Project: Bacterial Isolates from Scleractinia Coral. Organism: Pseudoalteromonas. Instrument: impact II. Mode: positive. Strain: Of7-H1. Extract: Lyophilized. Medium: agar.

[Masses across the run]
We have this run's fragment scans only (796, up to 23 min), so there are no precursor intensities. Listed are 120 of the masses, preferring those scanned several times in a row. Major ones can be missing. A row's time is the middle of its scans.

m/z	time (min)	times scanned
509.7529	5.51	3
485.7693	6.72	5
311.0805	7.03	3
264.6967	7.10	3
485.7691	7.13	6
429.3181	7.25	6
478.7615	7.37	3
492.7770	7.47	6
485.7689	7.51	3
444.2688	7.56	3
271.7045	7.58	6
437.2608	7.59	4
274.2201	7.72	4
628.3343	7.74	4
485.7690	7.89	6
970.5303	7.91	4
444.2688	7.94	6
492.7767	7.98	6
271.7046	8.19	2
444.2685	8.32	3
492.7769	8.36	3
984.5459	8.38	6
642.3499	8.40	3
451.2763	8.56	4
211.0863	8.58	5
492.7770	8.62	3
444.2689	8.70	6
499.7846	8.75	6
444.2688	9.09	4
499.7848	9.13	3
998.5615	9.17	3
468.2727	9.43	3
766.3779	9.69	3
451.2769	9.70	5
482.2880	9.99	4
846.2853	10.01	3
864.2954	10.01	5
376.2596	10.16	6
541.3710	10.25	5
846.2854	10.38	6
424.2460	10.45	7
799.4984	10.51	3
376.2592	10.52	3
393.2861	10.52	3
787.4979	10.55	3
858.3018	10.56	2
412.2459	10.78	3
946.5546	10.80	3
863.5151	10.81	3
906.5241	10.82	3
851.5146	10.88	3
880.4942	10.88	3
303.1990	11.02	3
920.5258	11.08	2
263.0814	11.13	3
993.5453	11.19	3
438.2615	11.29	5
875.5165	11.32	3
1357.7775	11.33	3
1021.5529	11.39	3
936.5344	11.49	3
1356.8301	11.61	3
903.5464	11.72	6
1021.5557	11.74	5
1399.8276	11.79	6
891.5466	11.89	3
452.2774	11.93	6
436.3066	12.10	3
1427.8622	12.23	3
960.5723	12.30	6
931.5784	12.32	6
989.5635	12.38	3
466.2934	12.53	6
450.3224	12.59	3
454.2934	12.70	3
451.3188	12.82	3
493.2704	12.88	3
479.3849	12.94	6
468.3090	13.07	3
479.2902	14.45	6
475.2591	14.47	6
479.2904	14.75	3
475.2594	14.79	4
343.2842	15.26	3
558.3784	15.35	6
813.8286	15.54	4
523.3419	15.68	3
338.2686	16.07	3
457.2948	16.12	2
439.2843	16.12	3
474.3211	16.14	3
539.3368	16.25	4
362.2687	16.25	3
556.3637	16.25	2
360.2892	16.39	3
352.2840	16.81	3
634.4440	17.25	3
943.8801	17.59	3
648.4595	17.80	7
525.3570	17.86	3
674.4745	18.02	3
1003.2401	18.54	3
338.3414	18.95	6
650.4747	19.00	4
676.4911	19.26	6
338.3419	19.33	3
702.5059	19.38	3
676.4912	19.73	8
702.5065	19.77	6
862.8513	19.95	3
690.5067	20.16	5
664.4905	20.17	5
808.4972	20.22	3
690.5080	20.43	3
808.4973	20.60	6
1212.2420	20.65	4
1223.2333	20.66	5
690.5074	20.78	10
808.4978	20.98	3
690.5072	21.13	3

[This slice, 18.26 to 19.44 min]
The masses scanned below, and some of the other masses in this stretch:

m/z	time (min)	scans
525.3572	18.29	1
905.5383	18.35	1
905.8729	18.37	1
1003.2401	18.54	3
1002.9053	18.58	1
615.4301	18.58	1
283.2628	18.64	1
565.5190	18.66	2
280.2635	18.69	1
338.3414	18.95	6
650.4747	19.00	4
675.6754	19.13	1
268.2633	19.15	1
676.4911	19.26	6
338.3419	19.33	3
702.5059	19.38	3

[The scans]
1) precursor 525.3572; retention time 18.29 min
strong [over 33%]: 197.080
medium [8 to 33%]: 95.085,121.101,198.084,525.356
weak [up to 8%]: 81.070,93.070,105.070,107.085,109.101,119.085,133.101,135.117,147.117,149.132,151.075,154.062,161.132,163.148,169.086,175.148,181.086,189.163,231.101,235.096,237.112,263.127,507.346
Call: Formula only (level 4): ion C33H49O5+; adduct uncertain.
Fragment ions: 81.070: C6H9+; 93.070: C7H9+; 95.085: C7H11+; 107.085: C8H11+; 109.101: C8H13+; 119.085: C9H11+; 121.101: C9H13+; 133.101: C10H13+; 135.117: C10H15+; 147.117: C11H15+; 149.132: C11H17+; 161.132: C12H17+; 181.086: C10H13O3+; 197.080: C10H13O4+; 231.101: C14H15O3+; 237.112: C13H17O4+; 263.127: C15H19O4+; 507.346: C33H47O4+ loss of H2O; 525.356: C33H49O5+ precursor

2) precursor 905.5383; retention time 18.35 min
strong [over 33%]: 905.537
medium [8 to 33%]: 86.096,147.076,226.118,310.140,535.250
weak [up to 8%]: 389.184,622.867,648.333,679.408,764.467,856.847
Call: By mass alone: 147.076 C5H11N2O3+, 86.096 C5H12N+. Possible markers: 86.096 (leucine or isoleucine immonium).

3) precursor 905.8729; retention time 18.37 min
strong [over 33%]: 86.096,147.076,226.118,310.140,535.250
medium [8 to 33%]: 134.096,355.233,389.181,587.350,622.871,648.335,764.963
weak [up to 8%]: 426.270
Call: By mass alone: 147.076 C5H11N2O3+, 134.096 C9H12N+, 86.096 C5H12N+. Possible markers: 86.096 (leucine or isoleucine immonium).

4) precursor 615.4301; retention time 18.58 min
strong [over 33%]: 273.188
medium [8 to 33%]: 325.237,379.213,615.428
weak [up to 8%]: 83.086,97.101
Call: Formula candidates: C34H65O5P2+ 0.10. By mass alone: 97.101 C7H13+, 83.086 C6H11+.

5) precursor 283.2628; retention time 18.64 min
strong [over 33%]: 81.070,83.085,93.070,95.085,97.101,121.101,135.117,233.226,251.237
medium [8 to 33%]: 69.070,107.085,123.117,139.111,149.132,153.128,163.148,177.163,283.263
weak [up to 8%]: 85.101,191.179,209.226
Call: Ion formula C18H35O2+; adduct and structure open. (p = 1.00). Likely class: Fatty Acyls.
Fragment ions: 69.070: C5H9+; 81.070: C6H9+; 83.085: C6H11+; 85.101: C6H13+; 93.070: C7H9+; 95.085: C7H11+; 97.101: C7H13+; 107.085: C8H11+; 121.101: C9H13+; 123.117: C9H15+; 135.117: C10H15+; 139.111: C9H15O+; 149.132: C11H17+; 153.128: C10H17O+; 233.226: C17H29+; 251.237: C17H31O+ loss of CH4O; 283.263: C18H35O2+ precursor

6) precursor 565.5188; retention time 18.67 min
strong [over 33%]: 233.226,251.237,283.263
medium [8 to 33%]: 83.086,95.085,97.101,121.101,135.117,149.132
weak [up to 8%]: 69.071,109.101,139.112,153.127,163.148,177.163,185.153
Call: Ion formula C36H69O4+; adduct and structure open. (p = 1.00). Likely class: Fatty Acyls.
Fragment ions: 69.071: C5H9+; 83.086: C6H11+; 95.085: C7H11+; 97.101: C7H13+; 109.101: C8H13+; 121.101: C9H13+; 135.117: C10H15+; 139.112: C9H15O+; 149.132: C11H17+; 153.127: C10H17O+; 163.148: C12H19+; 177.163: C13H21+; 233.226: C17H29+; 251.237: C17H31O+; 283.263: C18H35O2+

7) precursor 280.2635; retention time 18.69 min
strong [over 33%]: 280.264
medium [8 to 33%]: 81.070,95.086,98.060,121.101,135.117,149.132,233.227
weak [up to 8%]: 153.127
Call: Ion formula C18H34NO+; adduct and structure open. (p = 0.95).
Fragment ions: 81.070: C6H9+; 95.086: C7H11+; 98.060: C5H8NO+; 121.101: C9H13+; 135.117: C10H15+; 149.132: C11H17+; 153.127: C10H17O+; 233.227: C17H29+ loss of CH5NO; 280.264: C18H34NO+ precursor

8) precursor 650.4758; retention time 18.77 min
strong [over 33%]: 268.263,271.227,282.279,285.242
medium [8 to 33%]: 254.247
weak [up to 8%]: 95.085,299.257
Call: Ion formula C34H69NO8P+; adduct and structure open. (p = 0.99). Likely class: Glycerophospholipids.
Fragment ions: 95.085: C7H11+; 254.247: C16H32NO+; 268.263: C17H34NO+; 271.227: C16H31O3+; 282.279: C18H36NO+; 285.242: C17H33O3+; 299.257: C18H35O3+

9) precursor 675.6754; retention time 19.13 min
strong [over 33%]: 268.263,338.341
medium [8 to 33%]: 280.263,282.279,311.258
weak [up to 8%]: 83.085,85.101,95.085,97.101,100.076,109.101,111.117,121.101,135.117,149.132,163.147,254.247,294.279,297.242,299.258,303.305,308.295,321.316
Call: A weak lead: FA 22:1 amide, C22H43NO, [2M+H]+. This ion alone may not settle the call. (p = 0.84).
Fragment ions: 83.085: C6H11+; 95.085: C7H11+; 97.101: C7H13+; 109.101: C8H13+; 111.117: C8H15+; 121.101: C9H13+; 135.117: C10H15+; 254.247: C16H32NO+; 268.263: C17H34NO+; 280.263: C18H34NO+; 282.279: C18H36NO+; 294.279: C19H36NO+; 303.305: C22H39+; 321.316: C22H41O+; 338.341: C22H44NO+

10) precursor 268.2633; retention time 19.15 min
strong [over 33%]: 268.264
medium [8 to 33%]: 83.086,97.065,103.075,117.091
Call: Tentative composition C17H34NO+.

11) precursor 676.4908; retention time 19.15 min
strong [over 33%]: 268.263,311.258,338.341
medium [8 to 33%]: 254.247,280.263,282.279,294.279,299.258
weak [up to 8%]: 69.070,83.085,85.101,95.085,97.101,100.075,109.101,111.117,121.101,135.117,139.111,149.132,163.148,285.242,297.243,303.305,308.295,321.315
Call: Ion formula C36H71NO8P+; adduct and structure open. (p = 0.97).
Fragment ions: 83.085: C6H11+; 95.085: C7H11+; 97.101: C7H13+; 109.101: C8H13+; 111.117: C8H15+; 121.101: C9H13+; 135.117: C10H15+; 254.247: C16H32NO+; 268.263: C17H34NO+; 280.263: C18H34NO+; 282.279: C18H36NO+; 285.242: C17H33O3+; 294.279: C19H36NO+; 297.243: C18H33O3+; 299.258: C18H35O3+; 308.295: C20H38NO+; 311.258: C19H35O3+; 321.315: C22H41O+; 338.341: C22H44NO+

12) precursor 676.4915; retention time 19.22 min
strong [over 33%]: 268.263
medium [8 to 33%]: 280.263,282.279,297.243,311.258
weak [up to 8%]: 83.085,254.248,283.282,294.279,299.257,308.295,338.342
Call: Probably PE 31:1, C36H70NO8P, as [M+H]+. (p = 0.83).
Fragment ions: 254.248: C16H32NO+; 268.263: C17H34NO+; 280.263: C18H34NO+; 282.279: C18H36NO+; 294.279: C19H36NO+; 297.243: C18H33O3+; 299.257: C18H35O3+; 311.258: C19H35O3+; 338.342: C22H44NO+

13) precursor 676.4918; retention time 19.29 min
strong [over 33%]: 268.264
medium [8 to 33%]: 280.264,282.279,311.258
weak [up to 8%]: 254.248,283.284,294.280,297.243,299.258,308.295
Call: Probably PE 31:1, C36H70NO8P, as [M+H]+. (p = 0.84).
Fragment ions: 254.248: C16H32NO+; 268.264: C17H34NO+; 280.264: C18H34NO+; 282.279: C18H36NO+; 294.280: C19H36NO+; 297.243: C18H33O3+; 299.258: C18H35O3+; 308.295: C20H38NO+; 311.258: C19H35O3+

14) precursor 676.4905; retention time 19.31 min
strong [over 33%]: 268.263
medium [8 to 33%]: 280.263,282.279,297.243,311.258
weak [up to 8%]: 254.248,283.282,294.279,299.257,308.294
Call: Probably PE 31:1, C36H70NO8P, as [M+H]+. (p = 0.84).
Fragment ions: 254.248: C16H32NO+; 268.263: C17H34NO+; 280.263: C18H34NO+; 282.279: C18H36NO+; 294.279: C19H36NO+; 297.243: C18H33O3+; 299.257: C18H35O3+; 308.294: C20H38NO+; 311.258: C19H35O3+

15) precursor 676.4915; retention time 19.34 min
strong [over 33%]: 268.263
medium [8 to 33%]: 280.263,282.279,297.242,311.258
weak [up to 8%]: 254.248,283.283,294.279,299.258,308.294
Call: Probably PE 31:1, C36H70NO8P, as [M+H]+. (p = 0.84).
Fragment ions: 254.248: C16H32NO+; 268.263: C17H34NO+; 280.263: C18H34NO+; 282.279: C18H36NO+; 294.279: C19H36NO+; 297.242: C18H33O3+; 311.258: C19H35O3+

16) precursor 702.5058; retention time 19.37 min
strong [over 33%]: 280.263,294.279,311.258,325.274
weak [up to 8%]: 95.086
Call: Tentatively CCCCCCC=CCCCCCCCC(=O)OCC(O)COP(=O)(O)OCCNC(=O)CCCCCCCC=CCCCCCCC or a related isomer (C38H72NO8P, [M+H]+). (p = 0.52).
Structure candidates for C38H72NO8P [M+H]+, most likely first: 36% CCCCCCC=CCCCCCCCC(=O)OCC(O)COP(=O)(O)OCCNC(=O)CCCCCCCC=CCCCCCCC; 23% CCCCCCC=CCCCCCCCC(=O)NCCOP(=O)(O)OCC(O)COC(=O)CCCCCCCC=CCCCCCCC; 41% something else
Fragment ions: 95.086: C7H11+; 280.263: C18H34NO+; 294.279: C19H36NO+; 311.258: C19H35O3+; 325.274: C20H37O3+

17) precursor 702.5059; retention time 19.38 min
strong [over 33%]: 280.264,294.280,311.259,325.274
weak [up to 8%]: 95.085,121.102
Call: Tentatively CCCCCCC=CCCCCCCCC(=O)OCC(O)COP(=O)(O)OCCNC(=O)CCCCCCCC=CCCCCCCC or a related isomer (C38H72NO8P, [M+H]+). (p = 0.52).
Structure candidates for C38H72NO8P [M+H]+, most likely first: 36% CCCCCCC=CCCCCCCCC(=O)OCC(O)COP(=O)(O)OCCNC(=O)CCCCCCCC=CCCCCCCC; 23% CCCCCCC=CCCCCCCCC(=O)NCCOP(=O)(O)OCC(O)COC(=O)CCCCCCCC=CCCCCCCC; 41% something else
Fragment ions: 95.085: C7H11+; 280.264: C18H34NO+; 294.280: C19H36NO+; 311.259: C19H35O3+; 325.274: C20H37O3+

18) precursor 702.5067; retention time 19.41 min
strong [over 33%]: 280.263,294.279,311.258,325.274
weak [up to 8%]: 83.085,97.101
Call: Tentatively CCCCCCC=CCCCCCCCC(=O)OCC(O)COP(=O)(O)OCCNC(=O)CCCCCCCC=CCCCCCCC or a related isomer (C38H72NO8P, [M+H]+). (p = 0.52). Likely class: Glycerophospholipids.
Structure candidates for C38H72NO8P [M+H]+, most likely first: 36% CCCCCCC=CCCCCCCCC(=O)OCC(O)COP(=O)(O)OCCNC(=O)CCCCCCCC=CCCCCCCC; 23% CCCCCCC=CCCCCCCCC(=O)NCCOP(=O)(O)OCC(O)COC(=O)CCCCCCCC=CCCCCCCC; 41% something else
Fragment ions: 280.263: C18H34NO+; 294.279: C19H36NO+; 311.258: C19H35O3+; 325.274: C20H37O3+

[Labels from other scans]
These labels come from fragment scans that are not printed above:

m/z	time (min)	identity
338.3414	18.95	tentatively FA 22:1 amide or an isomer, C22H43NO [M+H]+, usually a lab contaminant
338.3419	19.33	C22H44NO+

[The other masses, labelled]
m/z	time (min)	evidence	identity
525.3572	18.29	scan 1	C33H49O5+
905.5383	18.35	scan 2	no label
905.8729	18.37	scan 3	no label
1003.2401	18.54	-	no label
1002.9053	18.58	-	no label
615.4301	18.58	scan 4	no label
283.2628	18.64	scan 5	C18H35O2+
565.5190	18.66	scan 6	C36H69O4+
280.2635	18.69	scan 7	C18H34NO+
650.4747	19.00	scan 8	C34H69NO8P+
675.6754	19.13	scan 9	tentatively FA 22:1 amide, C22H43NO [2M+H]+, usually a lab contaminant
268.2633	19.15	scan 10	tentatively C17H34NO+
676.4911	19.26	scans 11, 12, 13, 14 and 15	likely PE 31:1, C36H70NO8P [M+H]+
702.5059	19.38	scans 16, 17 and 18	tentatively CCCCCCC=CCCCCCCCC(=O)OCC(O)COP(=O)(O)OCCNC(=O)CCCCCCCC=CCCCCCCC or an isomer, C38H72NO8P [M+H]+